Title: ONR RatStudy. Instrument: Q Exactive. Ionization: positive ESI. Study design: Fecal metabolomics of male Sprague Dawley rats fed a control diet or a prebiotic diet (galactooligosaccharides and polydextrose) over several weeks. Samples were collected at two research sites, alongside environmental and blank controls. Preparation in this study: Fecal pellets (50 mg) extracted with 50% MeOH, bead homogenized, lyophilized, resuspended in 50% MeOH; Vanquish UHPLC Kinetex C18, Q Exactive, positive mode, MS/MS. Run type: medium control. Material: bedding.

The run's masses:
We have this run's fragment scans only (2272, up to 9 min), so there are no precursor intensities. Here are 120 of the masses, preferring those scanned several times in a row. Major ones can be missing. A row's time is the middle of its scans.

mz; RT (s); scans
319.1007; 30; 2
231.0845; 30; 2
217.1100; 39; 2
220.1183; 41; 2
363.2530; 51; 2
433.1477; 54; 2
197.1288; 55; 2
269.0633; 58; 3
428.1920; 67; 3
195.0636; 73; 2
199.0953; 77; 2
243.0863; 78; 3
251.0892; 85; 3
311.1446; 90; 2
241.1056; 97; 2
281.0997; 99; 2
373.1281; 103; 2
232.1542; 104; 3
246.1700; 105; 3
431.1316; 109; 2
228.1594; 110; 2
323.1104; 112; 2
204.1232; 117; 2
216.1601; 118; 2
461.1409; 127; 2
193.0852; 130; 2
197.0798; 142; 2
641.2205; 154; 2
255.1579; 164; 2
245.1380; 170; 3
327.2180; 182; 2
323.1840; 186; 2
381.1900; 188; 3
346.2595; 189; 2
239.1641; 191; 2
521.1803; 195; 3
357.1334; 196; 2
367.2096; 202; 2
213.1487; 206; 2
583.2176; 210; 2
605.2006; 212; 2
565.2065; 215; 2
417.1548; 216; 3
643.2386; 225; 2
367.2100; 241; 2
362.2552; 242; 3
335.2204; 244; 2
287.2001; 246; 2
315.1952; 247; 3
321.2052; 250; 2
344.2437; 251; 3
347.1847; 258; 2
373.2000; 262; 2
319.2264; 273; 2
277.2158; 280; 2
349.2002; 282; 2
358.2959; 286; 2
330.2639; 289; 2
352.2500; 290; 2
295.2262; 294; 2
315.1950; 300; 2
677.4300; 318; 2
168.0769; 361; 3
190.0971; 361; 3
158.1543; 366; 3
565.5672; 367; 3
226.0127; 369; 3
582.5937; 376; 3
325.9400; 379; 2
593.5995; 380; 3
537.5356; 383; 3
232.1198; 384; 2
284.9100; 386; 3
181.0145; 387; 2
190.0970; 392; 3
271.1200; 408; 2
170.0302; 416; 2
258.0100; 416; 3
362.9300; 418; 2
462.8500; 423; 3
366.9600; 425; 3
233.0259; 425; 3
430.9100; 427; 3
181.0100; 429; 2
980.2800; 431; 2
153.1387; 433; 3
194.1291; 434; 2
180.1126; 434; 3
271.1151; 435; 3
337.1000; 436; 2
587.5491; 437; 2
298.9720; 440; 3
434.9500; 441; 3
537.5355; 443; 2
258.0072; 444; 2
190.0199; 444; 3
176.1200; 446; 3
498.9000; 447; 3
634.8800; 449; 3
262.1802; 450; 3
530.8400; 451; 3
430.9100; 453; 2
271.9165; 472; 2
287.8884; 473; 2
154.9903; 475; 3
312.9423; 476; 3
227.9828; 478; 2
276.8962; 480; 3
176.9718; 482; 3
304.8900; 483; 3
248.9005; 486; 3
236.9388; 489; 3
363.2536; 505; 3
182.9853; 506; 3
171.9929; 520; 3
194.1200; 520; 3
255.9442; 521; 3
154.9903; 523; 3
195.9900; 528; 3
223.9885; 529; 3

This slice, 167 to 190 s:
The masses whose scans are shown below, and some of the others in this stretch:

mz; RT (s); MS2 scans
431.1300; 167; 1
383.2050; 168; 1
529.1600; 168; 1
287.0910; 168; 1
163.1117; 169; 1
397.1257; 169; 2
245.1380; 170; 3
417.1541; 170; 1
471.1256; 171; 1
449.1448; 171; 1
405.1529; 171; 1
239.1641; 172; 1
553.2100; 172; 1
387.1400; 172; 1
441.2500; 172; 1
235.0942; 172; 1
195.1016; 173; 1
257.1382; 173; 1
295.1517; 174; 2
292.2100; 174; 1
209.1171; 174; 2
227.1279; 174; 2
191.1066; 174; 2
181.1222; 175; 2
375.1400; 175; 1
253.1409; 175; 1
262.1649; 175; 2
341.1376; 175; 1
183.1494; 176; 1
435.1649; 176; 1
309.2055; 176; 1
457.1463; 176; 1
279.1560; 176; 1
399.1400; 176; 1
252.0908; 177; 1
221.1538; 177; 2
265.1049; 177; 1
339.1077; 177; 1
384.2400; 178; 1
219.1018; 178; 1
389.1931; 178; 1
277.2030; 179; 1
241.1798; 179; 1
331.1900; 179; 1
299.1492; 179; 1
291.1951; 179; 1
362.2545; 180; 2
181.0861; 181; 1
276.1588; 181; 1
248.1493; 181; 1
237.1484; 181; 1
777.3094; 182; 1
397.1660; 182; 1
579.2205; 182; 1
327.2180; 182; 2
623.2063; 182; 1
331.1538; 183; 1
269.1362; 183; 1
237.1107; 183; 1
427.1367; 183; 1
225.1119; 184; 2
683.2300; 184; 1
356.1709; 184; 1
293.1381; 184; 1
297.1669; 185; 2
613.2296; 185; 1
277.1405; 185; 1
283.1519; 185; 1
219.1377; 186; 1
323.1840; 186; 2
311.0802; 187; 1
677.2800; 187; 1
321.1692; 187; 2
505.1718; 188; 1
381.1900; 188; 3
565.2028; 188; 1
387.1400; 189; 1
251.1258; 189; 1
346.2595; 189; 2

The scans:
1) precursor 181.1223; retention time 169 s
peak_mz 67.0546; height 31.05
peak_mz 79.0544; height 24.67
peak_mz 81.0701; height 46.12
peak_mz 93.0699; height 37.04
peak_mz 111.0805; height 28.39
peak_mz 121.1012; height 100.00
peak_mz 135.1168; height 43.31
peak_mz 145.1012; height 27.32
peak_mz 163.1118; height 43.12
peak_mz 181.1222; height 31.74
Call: The ion is C11H17O2+.
Peak formulas, by exact mass:
181.1222 C11H17O2+ precursor
163.1118 C11H15O+ loss of H2O
145.1012 C11H13+ loss of 2 H2O
135.1168 C10H15+ loss of CH2O2
121.1012 C9H13+ loss of C2H4O2
111.0805 C7H11O+ loss of C4H6O
93.0699 C7H9+ loss of C4H8O2
81.0701 C6H9+
79.0544 C6H7+
67.0546 C5H7+

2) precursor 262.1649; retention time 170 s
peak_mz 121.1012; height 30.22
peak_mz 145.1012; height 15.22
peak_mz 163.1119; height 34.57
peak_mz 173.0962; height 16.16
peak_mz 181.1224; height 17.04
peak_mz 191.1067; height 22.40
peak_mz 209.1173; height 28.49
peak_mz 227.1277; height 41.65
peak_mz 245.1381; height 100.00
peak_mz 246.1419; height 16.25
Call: Ion C12H24NO5+, likely [M+NH4]+ of C12H20O5; structure open.
Peak formulas, by exact mass:
245.1381 C12H21O5+ loss of NH3
227.1277 C12H19O4+ loss of H2O + NH3
209.1173 C12H17O3+ loss of 2 H2O + NH3
191.1067 C12H15O2+
181.1224 C11H17O2+
173.0962 C12H13O+
163.1119 C11H15O+
145.1012 C11H13+
121.1012 C9H13+

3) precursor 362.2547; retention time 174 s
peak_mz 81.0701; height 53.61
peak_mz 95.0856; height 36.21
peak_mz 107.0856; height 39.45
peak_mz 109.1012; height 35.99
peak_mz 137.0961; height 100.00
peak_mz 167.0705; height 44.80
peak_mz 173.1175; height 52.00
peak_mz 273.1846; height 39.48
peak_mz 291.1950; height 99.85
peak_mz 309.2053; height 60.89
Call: The ion is C18H36NO6+.
Peak formulas, by exact mass:
309.2053 C18H29O4+ loss of 2 H2O + NH3
291.1950 C18H27O3+
273.1846 C18H25O2+
173.1175 C9H17O3+
167.0705 C9H11O3+
137.0961 C9H13O+
109.1012 C8H13+
107.0856 C8H11+
95.0856 C7H11+
81.0701 C6H9+

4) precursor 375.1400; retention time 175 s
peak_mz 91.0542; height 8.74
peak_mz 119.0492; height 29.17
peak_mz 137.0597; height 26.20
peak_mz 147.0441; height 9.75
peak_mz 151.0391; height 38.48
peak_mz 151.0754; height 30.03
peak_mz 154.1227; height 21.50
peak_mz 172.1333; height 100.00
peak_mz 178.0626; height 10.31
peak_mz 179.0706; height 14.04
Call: Formula candidates: C15H23N2O9+ 0.26. Low-mass fragments fit 91.0542 C7H7+.

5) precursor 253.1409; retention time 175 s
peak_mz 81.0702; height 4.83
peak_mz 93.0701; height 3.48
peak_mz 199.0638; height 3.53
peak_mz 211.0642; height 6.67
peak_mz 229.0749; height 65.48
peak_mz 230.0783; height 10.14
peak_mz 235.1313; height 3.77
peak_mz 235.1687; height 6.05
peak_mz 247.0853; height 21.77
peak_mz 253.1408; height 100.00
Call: Best ion formula, uncertain: C12H22NaO4+. The call may need more than this one scan.

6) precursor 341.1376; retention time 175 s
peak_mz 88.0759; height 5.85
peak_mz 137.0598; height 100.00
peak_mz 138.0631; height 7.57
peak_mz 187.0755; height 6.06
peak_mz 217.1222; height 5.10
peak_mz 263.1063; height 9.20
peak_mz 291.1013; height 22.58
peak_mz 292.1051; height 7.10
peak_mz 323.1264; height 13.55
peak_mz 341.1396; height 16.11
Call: The ion is C20H21O5+.
Peak formulas, by exact mass:
341.1396 C20H21O5+ precursor
323.1264 C20H19O4+ loss of H2O
291.1013 C19H15O3+
263.1063 C18H15O2+ loss of C2H6O3
217.1222 C14H17O2+
187.0755 C12H11O2+
137.0598 C8H9O2+
Ranked candidates for C20H22O6 [M+H-H2O]+:
pinoresinol, COc1cc(C2OCC3C(c4ccc(O)c(OC)c4)OCC23)ccc1O: 0.34
Dehydrodiconiferyl alcohol, COc1cc(C2Oc3c(OC)cc(C=CCO)cc3C2CO)ccc1O: 0.03
not listed: 0.63

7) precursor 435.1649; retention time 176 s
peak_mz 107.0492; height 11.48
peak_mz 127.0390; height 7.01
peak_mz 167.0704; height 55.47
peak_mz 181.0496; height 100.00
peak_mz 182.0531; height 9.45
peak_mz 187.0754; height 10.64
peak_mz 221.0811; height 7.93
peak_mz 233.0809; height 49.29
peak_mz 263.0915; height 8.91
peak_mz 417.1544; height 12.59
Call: Ion C22H27O9+, likely [M+H]+ of C22H26O9; structure open. Class: Furanoid lignans.
Peak formulas, by exact mass:
417.1544 C22H25O8+ loss of H2O
263.0915 C14H15O5+
233.0809 C13H13O4+
221.0811 C12H13O4+
187.0754 C12H11O2+
181.0496 C9H9O4+
167.0704 C9H11O3+
127.0390 C6H7O3+
107.0492 C7H7O+
Ranked candidates for C22H26O9 [M+H]+:
Ciwujiatone, COc1cc(C(=O)C2COC(c3cc(OC)c(O)c(OC)c3)C2CO)cc(OC)c1O: 0.45
COc1cc(C2OCC3C2COC3(O)c2cc(OC)c(O)c(OC)c2)cc(OC)c1O (in silico): 0.03
not listed: 0.52

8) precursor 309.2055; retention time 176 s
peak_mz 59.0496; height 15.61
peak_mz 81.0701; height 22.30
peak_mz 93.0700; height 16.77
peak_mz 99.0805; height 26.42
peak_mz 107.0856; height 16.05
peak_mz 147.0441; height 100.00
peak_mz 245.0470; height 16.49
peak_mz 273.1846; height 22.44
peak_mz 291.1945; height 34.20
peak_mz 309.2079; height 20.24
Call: The ion is C18H29O4+.
Peak formulas, by exact mass:
309.2079 C18H29O4+ precursor
291.1945 C18H27O3+ loss of H2O
273.1846 C18H25O2+ loss of 2 H2O
147.0441 C9H7O2+
107.0856 C8H11+
99.0805 C6H11O+
93.0700 C7H9+
81.0701 C6H9+
59.0496 C3H7O+

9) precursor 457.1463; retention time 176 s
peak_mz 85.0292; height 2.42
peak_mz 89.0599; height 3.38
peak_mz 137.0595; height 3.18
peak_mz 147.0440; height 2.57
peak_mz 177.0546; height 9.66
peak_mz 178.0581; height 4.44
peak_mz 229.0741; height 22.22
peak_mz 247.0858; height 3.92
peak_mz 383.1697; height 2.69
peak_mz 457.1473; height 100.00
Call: Elutes with scan 7, and together they fit one molecule, C22H26O9, as [M+H]+ there and [M+Na]+ here. So this ion is probably C22H26NaO9+.

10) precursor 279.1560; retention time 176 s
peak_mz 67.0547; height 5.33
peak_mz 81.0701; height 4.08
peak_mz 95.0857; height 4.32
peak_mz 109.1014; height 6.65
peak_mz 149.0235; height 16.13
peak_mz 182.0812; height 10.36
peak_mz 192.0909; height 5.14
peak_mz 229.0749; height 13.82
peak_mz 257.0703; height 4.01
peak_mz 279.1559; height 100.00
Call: Low-mass fragments fit 109.1014 C8H13+, 95.0857 C7H11+, 81.0701 C6H9+, 67.0547 C5H7+.

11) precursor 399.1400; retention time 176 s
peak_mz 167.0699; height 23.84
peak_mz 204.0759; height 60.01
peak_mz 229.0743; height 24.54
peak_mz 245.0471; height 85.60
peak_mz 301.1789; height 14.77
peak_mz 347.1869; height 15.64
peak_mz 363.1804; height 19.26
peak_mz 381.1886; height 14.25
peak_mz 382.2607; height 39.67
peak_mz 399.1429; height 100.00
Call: Ion C20H24NaO7+, likely [M+Na]+ of C20H24O7; structure open.

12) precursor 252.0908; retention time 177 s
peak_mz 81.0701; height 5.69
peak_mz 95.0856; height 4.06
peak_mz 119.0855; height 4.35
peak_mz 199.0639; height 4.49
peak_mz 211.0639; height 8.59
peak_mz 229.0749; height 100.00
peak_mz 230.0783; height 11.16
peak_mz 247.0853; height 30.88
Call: Likely metal adduct ion.

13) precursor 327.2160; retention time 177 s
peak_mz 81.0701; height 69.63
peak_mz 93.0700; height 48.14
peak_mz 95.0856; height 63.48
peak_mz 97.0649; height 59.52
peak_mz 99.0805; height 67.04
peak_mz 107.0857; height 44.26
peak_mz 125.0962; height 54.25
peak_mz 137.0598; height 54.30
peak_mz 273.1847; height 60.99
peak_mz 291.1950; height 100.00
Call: Ion C18H31O5+, likely [M+H]+ of C18H30O5; structure open.
Peak formulas, by exact mass:
291.1950 C18H27O3+ loss of 2 H2O
273.1847 C18H25O2+ loss of 3 H2O
137.0598 C8H9O2+
125.0962 C8H13O+
107.0857 C8H11+
99.0805 C6H11O+
97.0649 C6H9O+
95.0856 C7H11+
93.0700 C7H9+
81.0701 C6H9+

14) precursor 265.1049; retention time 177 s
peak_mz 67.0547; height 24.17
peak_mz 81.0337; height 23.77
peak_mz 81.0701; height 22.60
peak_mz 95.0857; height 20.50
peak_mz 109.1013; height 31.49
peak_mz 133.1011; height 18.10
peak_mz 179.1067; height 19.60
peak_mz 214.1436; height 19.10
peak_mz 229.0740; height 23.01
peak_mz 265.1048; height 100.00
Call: Low-mass fragments fit 133.1011 C10H13+, 109.1013 C8H13+, 95.0857 C7H11+, 81.0701 C6H9+, 67.0547 C5H7+.

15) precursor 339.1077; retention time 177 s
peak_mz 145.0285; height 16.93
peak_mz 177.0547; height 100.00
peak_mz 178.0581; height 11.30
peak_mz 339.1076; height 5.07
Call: Best ion formula, uncertain: C16H19O8+. Class: Cinnamic acids and derivatives.
Peak formulas, by exact mass:
339.1076 C16H19O8+ precursor
177.0547 C10H9O3+
145.0285 C9H5O2+

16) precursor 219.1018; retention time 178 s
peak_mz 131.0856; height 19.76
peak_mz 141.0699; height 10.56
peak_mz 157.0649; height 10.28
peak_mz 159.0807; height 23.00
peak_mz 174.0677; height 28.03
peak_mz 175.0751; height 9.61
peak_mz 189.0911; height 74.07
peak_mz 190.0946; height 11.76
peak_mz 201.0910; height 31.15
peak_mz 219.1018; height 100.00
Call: The ion is C13H15O3+.
Peak formulas, by exact mass:
219.1018 C13H15O3+ precursor
201.0910 C13H13O2+ loss of H2O
189.0911 C12H13O2+ loss of CH2O
175.0751 C11H11O2+ loss of C2H4O
174.0677 C11H10O2+•
159.0807 C11H11O+ loss of C2H4O2
157.0649 C11H9O+ loss of C2H6O2
141.0699 C11H9+ loss of C2H6O3
131.0856 C10H11+ loss of C3H4O3

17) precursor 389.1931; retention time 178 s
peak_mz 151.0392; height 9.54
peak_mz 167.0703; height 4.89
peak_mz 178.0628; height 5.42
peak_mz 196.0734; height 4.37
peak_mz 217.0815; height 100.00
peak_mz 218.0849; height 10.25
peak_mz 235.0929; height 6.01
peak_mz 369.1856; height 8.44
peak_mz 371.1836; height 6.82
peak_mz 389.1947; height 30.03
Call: Best ion formula, uncertain: C20H30NaO6+.

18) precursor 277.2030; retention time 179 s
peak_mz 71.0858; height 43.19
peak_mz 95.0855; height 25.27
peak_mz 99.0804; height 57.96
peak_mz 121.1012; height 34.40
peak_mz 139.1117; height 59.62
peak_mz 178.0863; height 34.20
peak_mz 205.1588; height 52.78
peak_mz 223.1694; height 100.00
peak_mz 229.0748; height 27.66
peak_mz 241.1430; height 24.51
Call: Low-mass fragments fit 71.0858 C5H11+.

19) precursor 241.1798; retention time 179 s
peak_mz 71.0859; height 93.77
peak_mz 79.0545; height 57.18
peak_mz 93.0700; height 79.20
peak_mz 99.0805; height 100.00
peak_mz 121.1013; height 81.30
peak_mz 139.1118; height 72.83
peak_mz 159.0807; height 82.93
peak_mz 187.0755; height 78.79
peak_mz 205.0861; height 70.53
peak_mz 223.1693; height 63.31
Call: The ion is C14H25O3+.
Peak formulas, by exact mass:
223.1693 C14H23O2+ loss of H2O
139.1118 C9H15O+
121.1013 C9H13+
99.0805 C6H11O+
93.0700 C7H9+
79.0545 C6H7+
71.0859 C5H11+

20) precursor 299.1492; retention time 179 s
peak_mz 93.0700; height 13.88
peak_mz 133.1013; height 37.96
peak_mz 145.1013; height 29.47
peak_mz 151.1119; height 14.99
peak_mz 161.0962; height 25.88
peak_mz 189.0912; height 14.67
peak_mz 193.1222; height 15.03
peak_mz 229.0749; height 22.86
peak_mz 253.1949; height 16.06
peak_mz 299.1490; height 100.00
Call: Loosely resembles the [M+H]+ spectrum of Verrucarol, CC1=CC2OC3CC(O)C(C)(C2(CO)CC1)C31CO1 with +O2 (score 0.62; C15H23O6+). Formula candidates: C15H23O6+ 0.85. Top candidate: [M+H]+ of C15H22O6. Assuming C15H23O6+: fragment formulas: 193.1222 C12H17O2+, 189.0912 C12H13O2+, 161.0962 C11H13O+, 151.1119 C10H15O+, 145.1013 C11H13+, 133.1013 C10H13+, 93.0700 C7H9+.

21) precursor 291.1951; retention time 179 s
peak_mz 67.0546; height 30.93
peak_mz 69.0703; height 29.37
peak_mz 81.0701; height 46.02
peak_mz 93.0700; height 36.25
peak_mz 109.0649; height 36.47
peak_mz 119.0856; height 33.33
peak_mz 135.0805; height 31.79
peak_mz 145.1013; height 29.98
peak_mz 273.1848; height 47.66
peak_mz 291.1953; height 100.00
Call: Appears at about the same time as scan 13, and together they fit one molecule, C18H30O5, as [M+H]+ there and [M+H-2H2O]+ here. That would make the ion C18H27O3+.
Peak formulas, by exact mass:
291.1953 C18H27O3+ precursor
273.1848 C18H25O2+ loss of H2O
145.1013 C11H13+
135.0805 C9H11O+
119.0856 C9H11+
109.0649 C7H9O+
93.0700 C7H9+
81.0701 C6H9+
69.0703 C5H9+
67.0546 C5H7+

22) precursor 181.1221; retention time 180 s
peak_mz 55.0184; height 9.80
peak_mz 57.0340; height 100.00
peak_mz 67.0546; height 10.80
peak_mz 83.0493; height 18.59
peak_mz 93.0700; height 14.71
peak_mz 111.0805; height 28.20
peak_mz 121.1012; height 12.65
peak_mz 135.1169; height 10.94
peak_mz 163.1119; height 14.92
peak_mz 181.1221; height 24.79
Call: The ion is C11H17O2+.
Peak formulas, by exact mass:
181.1221 C11H17O2+ precursor
163.1119 C11H15O+ loss of H2O
135.1169 C10H15+ loss of CH2O2
121.1012 C9H13+ loss of C2H4O2
111.0805 C7H11O+ loss of C4H6O
93.0700 C7H9+ loss of C4H8O2
83.0493 C5H7O+ loss of C6H10O
67.0546 C5H7+
57.0340 C3H5O+
55.0184 C3H3O+

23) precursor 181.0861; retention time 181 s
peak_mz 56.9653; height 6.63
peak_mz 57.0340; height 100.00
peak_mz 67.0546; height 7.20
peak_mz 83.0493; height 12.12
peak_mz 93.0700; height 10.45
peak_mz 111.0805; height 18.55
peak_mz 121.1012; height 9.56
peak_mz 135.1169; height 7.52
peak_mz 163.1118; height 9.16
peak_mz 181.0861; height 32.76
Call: The ion is C10H13O3+.
Peak formulas, by exact mass:
181.0861 C10H13O3+ precursor
111.0805 C7H11O+ loss of C3H2O2
93.0700 C7H9+ loss of C3H4O3
83.0493 C5H7O+ loss of C5H6O2
67.0546 C5H7+
57.0340 C3H5O+

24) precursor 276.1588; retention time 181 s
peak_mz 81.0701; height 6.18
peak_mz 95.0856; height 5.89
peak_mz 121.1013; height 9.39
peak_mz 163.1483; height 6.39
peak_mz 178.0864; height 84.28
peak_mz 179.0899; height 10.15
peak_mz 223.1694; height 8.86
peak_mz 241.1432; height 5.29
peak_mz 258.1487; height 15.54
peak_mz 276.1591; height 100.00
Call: The ion is C16H22NO3+.
Peak formulas, by exact mass:
276.1591 C16H22NO3+ precursor
258.1487 C16H20NO2+ loss of H2O
178.0864 C10H12NO2+ loss of C6H10O
163.1483 C12H19+
121.1013 C9H13+
95.0856 C7H11+
81.0701 C6H9+

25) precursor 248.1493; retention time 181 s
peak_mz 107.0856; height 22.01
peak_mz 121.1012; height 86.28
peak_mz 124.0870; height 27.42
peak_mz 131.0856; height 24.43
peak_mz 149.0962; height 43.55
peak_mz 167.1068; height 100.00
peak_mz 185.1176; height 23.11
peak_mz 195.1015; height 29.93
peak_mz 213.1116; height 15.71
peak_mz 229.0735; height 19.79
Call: Ion C11H22NO5+, likely [M+NH4]+ of C11H18O5; structure open.
Peak formulas, by exact mass:
213.1116 C11H17O4+ loss of H2O + NH3
195.1015 C11H15O3+ loss of 2 H2O + NH3
185.1176 C10H17O3+ loss of CH5NO2
167.1068 C10H15O2+
149.0962 C10H13O+
131.0856 C10H11+
121.1012 C9H13+
107.0856 C8H11+

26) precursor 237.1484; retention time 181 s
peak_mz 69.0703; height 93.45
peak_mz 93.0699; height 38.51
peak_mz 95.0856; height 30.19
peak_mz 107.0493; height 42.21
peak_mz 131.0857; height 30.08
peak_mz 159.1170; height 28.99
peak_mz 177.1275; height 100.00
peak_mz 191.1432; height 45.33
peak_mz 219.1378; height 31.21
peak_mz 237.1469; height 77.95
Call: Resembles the [M+H-H2O]+ spectrum of 5-(6-Methyl-6-hydroxyheptyl)furan-2(5H)-one (CC(C)(O)CCCCCC1C=CC(=O)O1, m/z 195.1380); the precursor differs by +C2H2O. Ion formula C14H21O3+. Treat the relationship as a lead only.
Peak formulas, by exact mass:
237.1469 C14H21O3+ precursor
219.1378 C14H19O2+ loss of H2O
191.1432 C13H19O+ loss of CH2O2
177.1275 C12H17O+ loss of C2H4O2
159.1170 C12H15+ loss of C2H6O3
131.0857 C10H11+
107.0493 C7H7O+
95.0856 C7H11+
93.0699 C7H9+
69.0703 C5H9+

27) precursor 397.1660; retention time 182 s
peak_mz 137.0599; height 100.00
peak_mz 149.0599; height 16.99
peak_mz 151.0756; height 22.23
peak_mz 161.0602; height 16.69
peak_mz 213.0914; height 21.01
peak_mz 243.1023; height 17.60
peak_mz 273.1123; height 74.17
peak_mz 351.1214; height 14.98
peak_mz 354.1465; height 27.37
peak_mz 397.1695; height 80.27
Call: Unknown.

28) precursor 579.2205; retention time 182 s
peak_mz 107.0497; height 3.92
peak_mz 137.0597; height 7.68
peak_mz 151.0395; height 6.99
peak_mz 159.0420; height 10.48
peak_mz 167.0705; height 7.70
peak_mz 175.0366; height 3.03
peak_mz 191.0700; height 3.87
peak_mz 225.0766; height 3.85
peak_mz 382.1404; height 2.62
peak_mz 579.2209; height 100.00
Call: Best ion formula, uncertain: C30H36NaO10+.
Peak formulas, by exact mass:
579.2209 C30H36NaO10+ precursor
225.0766 C11H13O5+
191.0700 C11H11O3+
175.0366 C8H8NaO3+
167.0705 C9H11O3+
159.0420 C8H8NaO2+
151.0395 C8H7O3+
137.0597 C8H9O2+
107.0497 C7H7O+
Ranked candidates for C30H36O10 [M+Na]+:
COc1cc(CC2COC(c3ccc(OC(CO)C(O)c4ccc(O)c(OC)c4)c(OC)c3)C2CO)ccc1O: 0.31
not listed: 0.69

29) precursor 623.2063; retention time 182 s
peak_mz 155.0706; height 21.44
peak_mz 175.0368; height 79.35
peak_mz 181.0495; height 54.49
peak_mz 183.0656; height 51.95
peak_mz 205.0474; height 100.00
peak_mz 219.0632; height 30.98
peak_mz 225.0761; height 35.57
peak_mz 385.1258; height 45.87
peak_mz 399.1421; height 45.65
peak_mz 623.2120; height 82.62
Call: Best ion formula, uncertain: C31H36NaO12+.
Peak formulas, by exact mass:
623.2120 C31H36NaO12+ precursor
385.1258 C19H22NaO7+
225.0761 C11H13O5+
219.0632 C10H12NaO4+
205.0474 C9H10NaO4+
183.0656 C9H11O4+
181.0495 C9H9O4+
175.0368 C8H8NaO3+
155.0706 C8H11O3+

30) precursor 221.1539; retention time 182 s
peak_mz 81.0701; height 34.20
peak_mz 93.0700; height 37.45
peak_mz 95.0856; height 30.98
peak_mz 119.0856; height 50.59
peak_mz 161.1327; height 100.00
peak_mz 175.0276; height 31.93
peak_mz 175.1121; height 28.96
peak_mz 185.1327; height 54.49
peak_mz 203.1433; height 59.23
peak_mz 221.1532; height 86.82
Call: The ion is C14H21O2+.
Peak formulas, by exact mass:
221.1532 C14H21O2+ precursor
203.1433 C14H19O+ loss of H2O
185.1327 C14H17+ loss of 2 H2O
175.1121 C12H15O+ loss of C2H6O
161.1327 C12H17+ loss of C2H4O2
119.0856 C9H11+
95.0856 C7H11+
93.0700 C7H9+
81.0701 C6H9+

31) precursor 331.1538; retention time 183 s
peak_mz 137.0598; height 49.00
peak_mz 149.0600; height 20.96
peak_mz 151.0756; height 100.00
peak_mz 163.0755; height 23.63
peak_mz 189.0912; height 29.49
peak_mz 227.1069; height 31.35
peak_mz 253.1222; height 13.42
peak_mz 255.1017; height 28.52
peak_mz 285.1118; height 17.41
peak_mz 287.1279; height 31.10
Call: The ion is C19H23O5+.
Peak formulas, by exact mass:
287.1279 C17H19O4+ loss of C2H4O
285.1118 C17H17O4+ loss of C2H6O
255.1017 C16H15O3+ loss of C3H8O2
253.1222 C17H17O2+ loss of C2H6O3
227.1069 C15H15O2+
189.0912 C12H13O2+
163.0755 C10H11O2+
151.0756 C9H11O2+
149.0600 C9H9O2+
137.0598 C8H9O2+

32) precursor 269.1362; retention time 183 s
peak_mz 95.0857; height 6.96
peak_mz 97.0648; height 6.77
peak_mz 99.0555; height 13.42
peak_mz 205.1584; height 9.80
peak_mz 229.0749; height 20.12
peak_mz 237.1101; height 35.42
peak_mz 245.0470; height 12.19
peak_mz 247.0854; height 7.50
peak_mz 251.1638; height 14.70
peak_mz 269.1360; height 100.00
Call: Ion C12H22NaO5+, likely [M+Na]+ of C12H22O5; structure open.

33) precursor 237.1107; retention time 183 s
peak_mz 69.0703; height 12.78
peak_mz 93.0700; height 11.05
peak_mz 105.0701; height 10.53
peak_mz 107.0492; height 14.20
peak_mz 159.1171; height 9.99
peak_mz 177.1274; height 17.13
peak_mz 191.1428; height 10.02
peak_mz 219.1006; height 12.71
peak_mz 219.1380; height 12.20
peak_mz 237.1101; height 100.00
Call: Best ion formula, uncertain: C11H18NaO4+.
Peak formulas, by exact mass:
237.1101 C11H18NaO4+ precursor
219.1006 C11H16NaO3+ loss of H2O
107.0492 C7H7O+
105.0701 C8H9+
93.0700 C7H9+
69.0703 C5H9+

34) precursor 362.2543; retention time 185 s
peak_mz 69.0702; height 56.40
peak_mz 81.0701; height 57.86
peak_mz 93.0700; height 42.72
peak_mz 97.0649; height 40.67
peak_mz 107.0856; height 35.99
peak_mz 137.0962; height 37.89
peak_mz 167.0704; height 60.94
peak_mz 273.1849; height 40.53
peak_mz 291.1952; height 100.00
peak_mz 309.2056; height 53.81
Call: Ion C18H36NO6+, likely [M+NH4]+ of C18H32O6; structure open.
Peak formulas, by exact mass:
309.2056 C18H29O4+ loss of 2 H2O + NH3
291.1952 C18H27O3+
273.1849 C18H25O2+
167.0704 C9H11O3+
137.0962 C9H13O+
107.0856 C8H11+
97.0649 C6H9O+
93.0700 C7H9+
81.0701 C6H9+
69.0702 C5H9+
Ranked candidates for C18H32O6 [M+NH4]+:
delta14-10-PhytoF, CCC(O)C=CC1OC(C(O)CCCCCCCC(=O)O)CC1O: 0.12
delta14-9-PhytoF, CCC(O)C=CC(O)C1CC(O)C(CCCCCCCC(=O)O)O1: 0.06
FA 18:2+4O, CCC(O)C1CC(O)C(C=CC(O)CCCCCCCC(=O)O)O1: 0.06
delta10-13-PhytoF, CCC1OC(C(O)C=CC(O)CCCCCCCC(=O)O)CC1O: 0.05
not listed: 0.71

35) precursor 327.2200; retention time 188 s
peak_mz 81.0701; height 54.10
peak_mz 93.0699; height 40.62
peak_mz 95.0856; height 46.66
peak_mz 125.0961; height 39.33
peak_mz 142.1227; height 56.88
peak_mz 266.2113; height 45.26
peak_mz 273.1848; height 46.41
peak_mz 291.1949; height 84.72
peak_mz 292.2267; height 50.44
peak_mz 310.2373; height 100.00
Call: Low-mass fragments fit 95.0856 C7H11+, 93.0699 C7H9+, 81.0701 C6H9+.

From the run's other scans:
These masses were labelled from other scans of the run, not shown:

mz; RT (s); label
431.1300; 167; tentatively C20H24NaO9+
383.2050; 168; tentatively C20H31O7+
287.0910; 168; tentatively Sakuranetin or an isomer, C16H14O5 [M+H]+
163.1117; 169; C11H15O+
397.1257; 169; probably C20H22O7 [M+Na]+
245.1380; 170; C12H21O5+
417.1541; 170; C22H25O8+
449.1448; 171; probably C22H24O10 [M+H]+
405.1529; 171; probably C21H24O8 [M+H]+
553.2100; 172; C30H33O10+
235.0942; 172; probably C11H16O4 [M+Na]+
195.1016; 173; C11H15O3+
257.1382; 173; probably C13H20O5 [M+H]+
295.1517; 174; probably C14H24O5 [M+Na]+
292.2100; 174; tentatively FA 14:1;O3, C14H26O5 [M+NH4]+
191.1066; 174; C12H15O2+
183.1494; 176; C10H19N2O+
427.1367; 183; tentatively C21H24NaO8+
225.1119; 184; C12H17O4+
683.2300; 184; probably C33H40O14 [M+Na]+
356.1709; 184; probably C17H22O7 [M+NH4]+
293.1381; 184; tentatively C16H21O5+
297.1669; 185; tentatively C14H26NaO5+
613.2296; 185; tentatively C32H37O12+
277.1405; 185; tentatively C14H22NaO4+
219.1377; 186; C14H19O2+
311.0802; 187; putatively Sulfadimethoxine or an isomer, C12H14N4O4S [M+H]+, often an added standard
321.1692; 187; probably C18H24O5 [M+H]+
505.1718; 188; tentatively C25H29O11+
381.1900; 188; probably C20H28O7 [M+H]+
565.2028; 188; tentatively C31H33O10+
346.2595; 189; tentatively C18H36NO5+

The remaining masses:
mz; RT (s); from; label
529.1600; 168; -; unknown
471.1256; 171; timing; probably [M+Na]+ of the molecule that gives 449.1448 (C22H24O10)
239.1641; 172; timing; probably [M+H-2H2O]+ of the molecule that gives 292.2100 (tentatively FA 14:1;O3)
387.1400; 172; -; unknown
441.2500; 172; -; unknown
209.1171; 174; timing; probably [M+H-2H2O]+ of the molecule that gives 262.1649 (C12H20O5)
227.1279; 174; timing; probably [M+H-H2O]+ of the molecule that gives 262.1649 (C12H20O5)
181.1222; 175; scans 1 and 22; C11H17O2+
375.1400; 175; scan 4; unknown
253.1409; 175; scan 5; tentatively C12H22NaO4+
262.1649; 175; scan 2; probably C12H20O5 [M+NH4]+
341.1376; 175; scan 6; C20H21O5+
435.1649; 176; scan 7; probably C22H26O9 [M+H]+
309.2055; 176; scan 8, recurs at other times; C18H29O4+ (perhaps background, or a peak's tail)
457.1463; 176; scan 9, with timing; probably [M+Na]+ of the molecule that gives 435.1649 (C22H26O9)
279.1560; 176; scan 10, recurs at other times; unknown (perhaps background, or a peak's tail)
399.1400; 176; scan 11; probably C20H24O7 [M+Na]+
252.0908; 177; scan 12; probably a metal adduct ion
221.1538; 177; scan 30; C14H21O2+
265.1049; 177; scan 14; unknown
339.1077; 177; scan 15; tentatively C16H19O8+
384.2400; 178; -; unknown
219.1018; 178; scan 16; C13H15O3+
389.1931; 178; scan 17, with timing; tentatively C20H30NaO6+, though it may just be [M+2Na-H]+ of the molecule that gives 362.2545 (C18H32O6)
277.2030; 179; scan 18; unknown
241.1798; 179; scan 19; C14H25O3+
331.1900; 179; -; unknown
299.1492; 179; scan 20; unknown
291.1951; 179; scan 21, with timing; probably [M+H-2H2O]+ of the molecule that gives 327.2180 (C18H30O5)
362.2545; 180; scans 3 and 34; probably C18H32O6 [M+NH4]+
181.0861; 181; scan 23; C10H13O3+
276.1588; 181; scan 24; C16H22NO3+
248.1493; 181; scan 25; probably C11H18O5 [M+NH4]+
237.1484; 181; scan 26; C14H21O3+
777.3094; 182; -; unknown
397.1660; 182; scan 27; unknown
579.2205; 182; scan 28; tentatively C30H36NaO10+
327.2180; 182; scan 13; probably C18H30O5 [M+H]+
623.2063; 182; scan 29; tentatively C31H36NaO12+
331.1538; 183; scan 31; C19H23O5+
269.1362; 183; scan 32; probably C12H22O5 [M+Na]+
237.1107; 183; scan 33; tentatively C11H18NaO4+
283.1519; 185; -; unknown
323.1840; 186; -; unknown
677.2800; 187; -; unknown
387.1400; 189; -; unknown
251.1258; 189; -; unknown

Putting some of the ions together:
- At 171 s, 2 masses probably come from one molecule, C22H24O10: 449.1448 [M+H]+ and 471.1256 [M+Na]+.
- At 174 s, 2 masses probably come from one molecule, tentatively FA 14:1;O3 (C14H26O5): 292.2100 [M+NH4]+ and 239.1641 [M+H-2H2O]+.
- At 175 s, 3 masses probably come from one molecule, C12H20O5: 262.1649 [M+NH4]+, 227.1279 [M+H-H2O]+ and 209.1171 [M+H-2H2O]+.
- At 176 s, 2 masses probably come from one molecule, C22H26O9: 435.1649 [M+H]+ and 457.1463 [M+Na]+.
- At 182 s, 2 masses probably come from one molecule, C18H30O5: 327.2180 [M+H]+ and 291.1951 [M+H-2H2O]+.